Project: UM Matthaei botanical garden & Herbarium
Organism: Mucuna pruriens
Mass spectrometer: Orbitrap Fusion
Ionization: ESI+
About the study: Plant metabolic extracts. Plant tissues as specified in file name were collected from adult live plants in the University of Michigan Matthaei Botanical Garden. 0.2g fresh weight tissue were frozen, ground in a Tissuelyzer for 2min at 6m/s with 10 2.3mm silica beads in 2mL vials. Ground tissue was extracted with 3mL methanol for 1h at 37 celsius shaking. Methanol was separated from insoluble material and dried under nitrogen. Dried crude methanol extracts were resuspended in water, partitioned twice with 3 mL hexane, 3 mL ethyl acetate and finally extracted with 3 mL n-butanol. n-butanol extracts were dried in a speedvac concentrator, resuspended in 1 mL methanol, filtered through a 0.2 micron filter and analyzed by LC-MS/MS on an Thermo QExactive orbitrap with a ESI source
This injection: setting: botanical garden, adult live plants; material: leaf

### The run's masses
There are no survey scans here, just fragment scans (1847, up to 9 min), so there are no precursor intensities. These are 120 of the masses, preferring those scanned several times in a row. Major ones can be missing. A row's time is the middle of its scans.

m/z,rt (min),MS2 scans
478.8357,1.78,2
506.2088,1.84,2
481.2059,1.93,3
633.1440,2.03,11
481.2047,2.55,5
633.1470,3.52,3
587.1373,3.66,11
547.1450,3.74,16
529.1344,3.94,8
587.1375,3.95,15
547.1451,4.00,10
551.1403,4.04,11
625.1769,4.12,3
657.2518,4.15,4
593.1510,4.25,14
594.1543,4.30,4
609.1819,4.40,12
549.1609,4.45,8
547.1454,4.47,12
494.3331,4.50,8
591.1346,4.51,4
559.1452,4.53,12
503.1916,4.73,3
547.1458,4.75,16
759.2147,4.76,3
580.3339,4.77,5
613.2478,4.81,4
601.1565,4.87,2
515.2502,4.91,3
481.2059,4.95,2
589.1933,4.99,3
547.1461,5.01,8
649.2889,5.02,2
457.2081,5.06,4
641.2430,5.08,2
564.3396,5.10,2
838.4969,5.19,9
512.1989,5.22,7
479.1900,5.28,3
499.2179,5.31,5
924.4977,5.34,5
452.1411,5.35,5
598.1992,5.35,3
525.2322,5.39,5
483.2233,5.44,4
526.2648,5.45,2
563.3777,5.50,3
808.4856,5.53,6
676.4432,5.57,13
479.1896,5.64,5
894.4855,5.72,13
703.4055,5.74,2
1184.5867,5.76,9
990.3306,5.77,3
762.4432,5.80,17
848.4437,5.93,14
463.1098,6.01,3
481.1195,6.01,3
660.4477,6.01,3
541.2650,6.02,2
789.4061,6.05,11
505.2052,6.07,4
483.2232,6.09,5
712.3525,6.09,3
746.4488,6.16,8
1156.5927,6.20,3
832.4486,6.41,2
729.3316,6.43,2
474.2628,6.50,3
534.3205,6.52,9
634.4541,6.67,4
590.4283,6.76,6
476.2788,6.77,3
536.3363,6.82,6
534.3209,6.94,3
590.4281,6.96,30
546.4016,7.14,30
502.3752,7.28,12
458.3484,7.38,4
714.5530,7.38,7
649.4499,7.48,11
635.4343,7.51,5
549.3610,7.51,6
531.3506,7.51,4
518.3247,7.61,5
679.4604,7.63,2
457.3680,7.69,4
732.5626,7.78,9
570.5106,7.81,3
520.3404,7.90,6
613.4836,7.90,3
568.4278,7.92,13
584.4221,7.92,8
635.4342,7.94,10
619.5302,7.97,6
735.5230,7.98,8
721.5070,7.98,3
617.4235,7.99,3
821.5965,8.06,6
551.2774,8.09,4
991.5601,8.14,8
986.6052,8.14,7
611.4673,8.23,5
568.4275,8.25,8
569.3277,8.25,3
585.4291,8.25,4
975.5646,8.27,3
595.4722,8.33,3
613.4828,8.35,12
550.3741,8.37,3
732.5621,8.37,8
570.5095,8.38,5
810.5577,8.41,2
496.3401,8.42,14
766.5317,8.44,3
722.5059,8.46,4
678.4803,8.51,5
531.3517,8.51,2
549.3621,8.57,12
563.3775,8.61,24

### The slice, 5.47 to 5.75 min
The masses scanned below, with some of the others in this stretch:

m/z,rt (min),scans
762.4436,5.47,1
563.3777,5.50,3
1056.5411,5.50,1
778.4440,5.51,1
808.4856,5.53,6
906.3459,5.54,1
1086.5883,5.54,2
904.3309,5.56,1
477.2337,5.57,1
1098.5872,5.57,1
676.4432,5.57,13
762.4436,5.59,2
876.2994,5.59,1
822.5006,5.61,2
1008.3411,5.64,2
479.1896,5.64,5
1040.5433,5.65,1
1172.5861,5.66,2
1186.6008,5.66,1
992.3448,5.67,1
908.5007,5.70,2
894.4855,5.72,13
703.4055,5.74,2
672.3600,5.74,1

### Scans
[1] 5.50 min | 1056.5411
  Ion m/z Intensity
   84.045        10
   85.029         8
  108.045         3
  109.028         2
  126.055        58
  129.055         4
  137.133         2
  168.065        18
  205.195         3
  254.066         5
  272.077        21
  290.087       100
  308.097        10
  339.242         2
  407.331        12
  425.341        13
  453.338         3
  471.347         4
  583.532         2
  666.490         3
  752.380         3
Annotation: Ion formula probably C52H82NO21+. This ion alone may not settle the call.
Peaks:
- 84.045 C4H6NO+
- 85.029 C4H5O2+
- 126.055 C6H8NO2+
- 168.065 C8H10NO3+
- 254.066 C11H12NO6+
- 272.077 C11H14NO7+
- 290.087 C11H16NO8+
- 407.331 C29H43O+
- 425.341 C29H45O2+

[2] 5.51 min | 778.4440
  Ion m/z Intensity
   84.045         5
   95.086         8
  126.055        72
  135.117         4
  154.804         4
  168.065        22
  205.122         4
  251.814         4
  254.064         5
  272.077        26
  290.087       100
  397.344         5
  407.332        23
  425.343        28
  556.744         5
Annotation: Small ions: 168.065 C8H10NO3+, 126.055 C6H8NO2+.

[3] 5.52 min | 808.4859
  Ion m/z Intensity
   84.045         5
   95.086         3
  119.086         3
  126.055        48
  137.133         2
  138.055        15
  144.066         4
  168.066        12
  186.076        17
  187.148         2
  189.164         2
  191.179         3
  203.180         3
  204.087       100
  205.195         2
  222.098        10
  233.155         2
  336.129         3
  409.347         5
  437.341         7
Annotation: [M+H]+ of C43H69NO13; a weak lead is CC(=O)NC1C(OC2CCC3(C)C(CCC4(C)C3CC=C3C5CC(C)(C)CCC5(C(=O)O)C(O)CC34C)C2(C)C)OC(COC2OCC(O)C(O)C2O)C(O)C1O or something close to it.
Peaks:
- 84.045 C4H6NO+
- 126.055 C6H8NO2+
- 138.055 C7H8NO2+
- 168.066 C8H10NO3+
- 186.076 C8H12NO4+
- 204.087 C8H14NO5+
- 222.098 C8H16NO6+
- 409.347 C29H45O+
- 437.341 C30H45O2+
Ranked candidates for C43H69NO13 [M+H]+:
- CC(=O)NC1C(OC2CCC3(C)C(CCC4(C)C3CC=C3C5CC(C)(C)CCC5(C(=O)O)C(O)CC34C)C2(C)C)OC(COC2OCC(O)C(O)C2O)C(O)C1O (0.10)
- other (0.90)

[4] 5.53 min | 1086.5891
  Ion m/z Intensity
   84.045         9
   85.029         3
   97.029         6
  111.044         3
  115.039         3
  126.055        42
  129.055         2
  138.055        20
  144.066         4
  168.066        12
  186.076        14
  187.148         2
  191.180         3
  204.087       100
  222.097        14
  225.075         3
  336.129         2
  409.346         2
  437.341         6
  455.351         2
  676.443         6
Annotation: Likely formula C54H87NO21 ([M+H]+, ion C54H88NO21+).
Peaks:
- 84.045 C4H6NO+
- 97.029 C5H5O2+
- 126.055 C6H8NO2+
- 138.055 C7H8NO2+
- 168.066 C8H10NO3+
- 186.076 C8H12NO4+
- 204.087 C8H14NO5+
- 222.097 C8H16NO6+
- 437.341 C30H45O2+
- 676.443 C38H62NO9+

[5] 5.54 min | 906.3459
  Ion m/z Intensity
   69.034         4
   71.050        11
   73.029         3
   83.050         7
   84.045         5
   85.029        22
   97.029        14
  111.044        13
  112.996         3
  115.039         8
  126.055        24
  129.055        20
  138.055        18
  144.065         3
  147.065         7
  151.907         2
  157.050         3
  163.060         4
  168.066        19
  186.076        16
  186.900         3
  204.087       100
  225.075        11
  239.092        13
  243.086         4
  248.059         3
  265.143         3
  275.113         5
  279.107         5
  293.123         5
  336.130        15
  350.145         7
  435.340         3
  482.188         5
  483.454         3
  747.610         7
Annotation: [M+H]+ of C36H59NO25; a weak lead is CC(=O)NC1C(O)OC(CO)C(OC2OC(CO)C(O)C(O)C2O)C1OC1OC(C)C(O)C(OC2OC(C)C(O)C(O)C2OC2OC(C)C(O)C(OC(C)=O)C2O)C1OC(C)=O or something close to it.
Peaks:
- 71.050 C4H7O+
- 83.050 C5H7O+
- 84.045 C4H6NO+
- 85.029 C4H5O2+
- 97.029 C5H5O2+
- 111.044 C6H7O2+
- 115.039 C5H7O3+
- 126.055 C6H8NO2+
- 129.055 C6H9O3+
- 138.055 C7H8NO2+
- 147.065 C6H11O4+
- 168.066 C8H10NO3+
- 186.076 C8H12NO4+
- 204.087 C8H14NO5+
- 225.075 C11H13O5+
- 239.092 C12H15O5+
- 275.113 C12H19O7+
- 279.107 C11H19O8+
- 293.123 C12H21O8+
- 336.130 C13H22NO9+
- 350.145 C14H24NO9+
- 482.188 C19H32NO13+

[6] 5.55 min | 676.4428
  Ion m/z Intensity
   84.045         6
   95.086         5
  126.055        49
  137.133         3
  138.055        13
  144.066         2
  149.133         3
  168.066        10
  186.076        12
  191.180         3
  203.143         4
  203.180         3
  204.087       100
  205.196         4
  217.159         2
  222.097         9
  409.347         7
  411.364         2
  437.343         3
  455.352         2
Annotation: [M+H]+ of 3-[(2-Acetamido-2-deoxyhexopyranosyl)oxy]-16-hydroxyolean-12-en-28-oic acid (C38H61NO9); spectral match. CC(=O)NC1C(OC2CCC3(C)C(CCC4(C)C3CC=C3C5CC(C)(C)CCC5(C(=O)O)C(O)CC34C)C2(C)C)OC(CO)C(O)C1O.
Peaks:
- 126.055 C6H8NO2+
- 138.055 C7H8NO2+
- 144.066 C6H10NO3+
- 168.066 C8H10NO3+
- 186.076 C8H12NO4+
- 191.180 C14H23+
- 204.087 C8H14NO5+ HexNAc oxonium
- 205.196 C15H25+
- 217.159 C15H21O+
- 222.097 C8H16NO6+ (piece *OC1OC(CO)C(O)C(O)C1NC(C)=O)
- 409.347 C29H45O+
- 411.364 C29H47O+
- 437.343 C30H45O2+

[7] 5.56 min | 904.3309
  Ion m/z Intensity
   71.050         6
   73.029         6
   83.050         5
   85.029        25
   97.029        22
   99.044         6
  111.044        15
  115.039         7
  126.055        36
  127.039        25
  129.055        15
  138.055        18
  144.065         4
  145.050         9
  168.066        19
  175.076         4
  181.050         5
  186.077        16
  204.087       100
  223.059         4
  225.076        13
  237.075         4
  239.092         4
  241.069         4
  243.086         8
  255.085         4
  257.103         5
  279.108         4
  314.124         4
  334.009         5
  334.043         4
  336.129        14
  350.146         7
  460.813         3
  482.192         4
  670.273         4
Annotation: Ion formula probably C36H58NO25+.
Peaks:
- 71.050 C4H7O+
- 73.029 C3H5O2+
- 83.050 C5H7O+
- 85.029 C4H5O2+
- 97.029 C5H5O2+
- 99.044 C5H7O2+
- 111.044 C6H7O2+
- 115.039 C5H7O3+
- 127.039 C6H7O3+
- 129.055 C6H9O3+
- 145.050 C6H9O4+
- 168.066 C8H10NO3+
- 181.050 C9H9O4+
- 186.077 C8H12NO4+
- 204.087 C8H14NO5+
- 225.076 C11H13O5+
- 243.086 C11H15O6+
- 257.103 C12H17O6+
- 279.108 C11H19O8+
- 336.129 C13H22NO9+
- 350.146 C14H24NO9+

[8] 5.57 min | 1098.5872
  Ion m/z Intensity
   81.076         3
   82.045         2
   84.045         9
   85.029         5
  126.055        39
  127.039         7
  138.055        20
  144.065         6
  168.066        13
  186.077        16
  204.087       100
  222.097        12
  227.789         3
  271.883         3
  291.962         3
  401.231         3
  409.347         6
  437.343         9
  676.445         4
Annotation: Ion formula probably C55H88NO21+.
Peaks:
- 84.045 C4H6NO+
- 85.029 C4H5O2+
- 126.055 C6H8NO2+
- 127.039 C6H7O3+
- 138.055 C7H8NO2+
- 144.065 C6H10NO3+
- 168.066 C8H10NO3+
- 186.077 C8H12NO4+
- 204.087 C8H14NO5+
- 222.097 C8H16NO6+
- 409.347 C29H45O+
- 437.343 C30H45O2+

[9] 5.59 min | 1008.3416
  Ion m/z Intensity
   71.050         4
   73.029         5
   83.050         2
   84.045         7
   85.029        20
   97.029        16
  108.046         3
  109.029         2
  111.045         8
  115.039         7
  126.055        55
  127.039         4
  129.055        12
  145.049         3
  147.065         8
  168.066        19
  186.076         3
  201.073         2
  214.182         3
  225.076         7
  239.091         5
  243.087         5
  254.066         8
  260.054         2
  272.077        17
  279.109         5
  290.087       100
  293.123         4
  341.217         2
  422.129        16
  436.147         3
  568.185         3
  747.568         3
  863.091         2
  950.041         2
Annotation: Small ions: 168.066 C8H10NO3+, 147.065 C6H11O4+, 129.055 C6H9O3+, 126.055 C6H8NO2+, 115.039 C5H7O3+, 111.045 C6H7O2+, 97.029 C5H5O2+, 85.029 C4H5O2+, 84.045 C4H6NO+.

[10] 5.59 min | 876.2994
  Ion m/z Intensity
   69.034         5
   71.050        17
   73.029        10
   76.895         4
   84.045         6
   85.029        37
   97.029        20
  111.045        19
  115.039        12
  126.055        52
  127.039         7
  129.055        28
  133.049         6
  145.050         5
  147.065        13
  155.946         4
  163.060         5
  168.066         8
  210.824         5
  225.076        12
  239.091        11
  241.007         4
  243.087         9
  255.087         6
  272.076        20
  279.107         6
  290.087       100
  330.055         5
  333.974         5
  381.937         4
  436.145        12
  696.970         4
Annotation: Small ions: 168.066 C8H10NO3+, 147.065 C6H11O4+, 129.055 C6H9O3+, 127.039 C6H7O3+, 126.055 C6H8NO2+, 115.039 C5H7O3+, 111.045 C6H7O2+, 97.029 C5H5O2+, 85.029 C4H5O2+, 84.045 C4H6NO+, 69.034 C4H5O+.

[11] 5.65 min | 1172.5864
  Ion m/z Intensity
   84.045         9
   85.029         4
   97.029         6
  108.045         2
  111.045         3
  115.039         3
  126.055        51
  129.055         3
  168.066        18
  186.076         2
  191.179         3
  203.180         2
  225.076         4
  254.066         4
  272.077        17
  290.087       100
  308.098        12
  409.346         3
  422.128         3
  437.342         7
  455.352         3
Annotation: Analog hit: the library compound | CC(O)=NC1C(OC2CCC3(C)C(CCC4(C)C3CC=C3C5CC(C)(C)CCC5(C(=O)OC5OC(CO)C(O)C(O)C5O)CCC34C)C2(C)C)OC(COC2OCC(O)C(O)C2OC2OCC(O)C(O)C2O)C(O)C1O | [M+H]+ | delta +86.0004 | +C3H2O3. Ion C57H90NO24+, neutral C57H89NO24. The scaffold is a hypothesis.
Peaks:
- 84.045 C4H6NO+
- 85.029 C4H5O2+
- 97.029 C5H5O2+
- 115.039 C5H7O3+
- 126.055 C6H8NO2+
- 168.066 C8H10NO3+
- 186.076 C8H12NO4+
- 191.179 C14H23+
- 203.180 C15H23+
- 254.066 C11H12NO6+
- 272.077 C11H14NO7+
- 290.087 C11H16NO8+
- 308.098 C11H18NO9+

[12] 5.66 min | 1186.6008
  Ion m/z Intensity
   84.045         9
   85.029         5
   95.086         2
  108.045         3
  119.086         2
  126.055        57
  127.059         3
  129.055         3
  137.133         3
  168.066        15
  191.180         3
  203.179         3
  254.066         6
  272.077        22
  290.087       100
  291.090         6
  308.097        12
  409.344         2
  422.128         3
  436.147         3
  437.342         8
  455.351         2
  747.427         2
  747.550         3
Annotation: Likely formula C29H44O12 ([2M+NH4]+, ion C58H92NO24+). This ion alone may not settle the call.
Peaks:
- 84.045 C4H6NO+
- 85.029 C4H5O2+
- 126.055 C6H8NO2+
- 168.066 C8H10NO3+
- 254.066 C11H12NO6+
- 272.077 C11H14NO7+
- 290.087 C11H16NO8+
- 308.097 C11H18NO9+
- 437.342 C30H45O2+

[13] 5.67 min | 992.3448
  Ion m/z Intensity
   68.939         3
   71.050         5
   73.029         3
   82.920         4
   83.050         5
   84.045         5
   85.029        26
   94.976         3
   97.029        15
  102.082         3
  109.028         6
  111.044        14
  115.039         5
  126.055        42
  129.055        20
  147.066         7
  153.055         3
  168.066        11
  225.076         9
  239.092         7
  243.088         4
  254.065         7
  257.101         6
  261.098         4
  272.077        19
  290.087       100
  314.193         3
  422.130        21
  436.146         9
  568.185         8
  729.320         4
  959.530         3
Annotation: Small ions: 168.066 C8H10NO3+, 147.066 C6H11O4+, 129.055 C6H9O3+, 126.055 C6H8NO2+, 111.044 C6H7O2+, 109.028 C6H5O2+, 97.029 C5H5O2+, 85.029 C4H5O2+, 83.050 C5H7O+.

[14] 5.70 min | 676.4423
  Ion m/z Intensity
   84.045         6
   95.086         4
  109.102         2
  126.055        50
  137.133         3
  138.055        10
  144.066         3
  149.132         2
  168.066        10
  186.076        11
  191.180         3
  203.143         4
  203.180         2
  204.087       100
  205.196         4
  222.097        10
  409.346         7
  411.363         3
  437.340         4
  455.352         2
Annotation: 3-[(2-Acetamido-2-deoxyhexopyranosyl)oxy]-16-hydroxyolean-12-en-28-oic acid, C38H61NO9, [M+H]+, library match (level 2). SMILES C12CC=C3C4CC(C)(C)CCC4(C(=O)O)C(O)CC3(C)C1(C)CCC1C(C)(C)C(OC3OC(CO)C(O)C(O)C3NC(C)=O)CCC12C.
Peaks:
- 126.055 C6H8NO2+
- 138.055 C7H8NO2+
- 144.066 C6H10NO3+
- 168.066 C8H10NO3+
- 186.076 C8H12NO4+
- 191.180 C14H23+
- 204.087 C8H14NO5+ HexNAc oxonium
- 205.196 C15H25+
- 222.097 C8H16NO6+ (piece *OC1OC(CO)C(O)C(O)C1NC(C)=O)
- 409.346 C29H45O+
- 411.363 C29H47O+

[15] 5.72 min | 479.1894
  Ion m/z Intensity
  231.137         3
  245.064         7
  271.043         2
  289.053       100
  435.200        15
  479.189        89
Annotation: Likely formula C22H32O10 ([M+Na]+, ion C22H32NaO10+).
Peaks:
- 245.064 C8H14NaO7+
- 289.053 C9H14NaO9+
- 435.200 C21H32NaO8+ (loss of CO2)
- 479.189 precursor
Ranked candidates for C22H32O10 [M+Na]+:
- CC1=CC(=O)CC(C)(C)C1C=CC(C)OC1OC(COC(=O)CC(=O)O)C(O)C(O)C1O (in silico) (0.16)
- CC(=O)C=CC1C(C)=CC(OC2OC(COC(=O)CC(=O)O)C(O)C(O)C2O)CC1(C)C (in silico) (0.03)
- other (0.81)

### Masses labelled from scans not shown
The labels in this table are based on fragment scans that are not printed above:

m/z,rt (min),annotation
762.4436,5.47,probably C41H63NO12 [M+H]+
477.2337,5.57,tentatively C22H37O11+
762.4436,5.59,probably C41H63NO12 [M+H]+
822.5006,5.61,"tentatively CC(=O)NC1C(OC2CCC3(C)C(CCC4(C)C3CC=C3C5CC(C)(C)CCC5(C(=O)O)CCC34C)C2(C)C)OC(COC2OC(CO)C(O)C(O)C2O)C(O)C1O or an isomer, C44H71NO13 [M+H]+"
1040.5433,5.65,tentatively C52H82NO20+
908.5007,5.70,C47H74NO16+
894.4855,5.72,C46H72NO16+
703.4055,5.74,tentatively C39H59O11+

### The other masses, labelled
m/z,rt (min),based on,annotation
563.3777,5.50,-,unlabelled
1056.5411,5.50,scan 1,tentatively C52H82NO21+
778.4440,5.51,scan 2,unlabelled
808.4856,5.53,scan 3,"tentatively CC(=O)NC1C(OC2CCC3(C)C(CCC4(C)C3CC=C3C5CC(C)(C)CCC5(C(=O)O)C(O)CC34C)C2(C)C)OC(COC2OCC(O)C(O)C2O)C(O)C1O or an isomer, C43H69NO13 [M+H]+"
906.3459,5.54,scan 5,"tentatively CC(=O)NC1C(O)OC(CO)C(OC2OC(CO)C(O)C(O)C2O)C1OC1OC(C)C(O)C(OC2OC(C)C(O)C(O)C2OC2OC(C)C(O)C(OC(C)=O)C2O)C1OC(C)=O or an isomer, C36H59NO25 [M+H]+"
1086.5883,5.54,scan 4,probably C54H87NO21 [M+H]+
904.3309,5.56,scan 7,tentatively C36H58NO25+
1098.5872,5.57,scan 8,tentatively C55H88NO21+
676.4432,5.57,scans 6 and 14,"putatively 3-[(2-Acetamido-2-deoxyhexopyranosyl)oxy]-16-hydroxyolean-12-en-28-oic acid, C38H61NO9 [M+H]+"
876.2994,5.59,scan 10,unlabelled
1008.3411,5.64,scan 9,unlabelled
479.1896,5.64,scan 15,probably C22H32O10 [M+Na]+
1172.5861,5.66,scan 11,probably C57H89NO24 [M+H]+
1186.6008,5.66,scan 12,probably C29H44O12 [2M+NH4]+
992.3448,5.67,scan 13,unlabelled
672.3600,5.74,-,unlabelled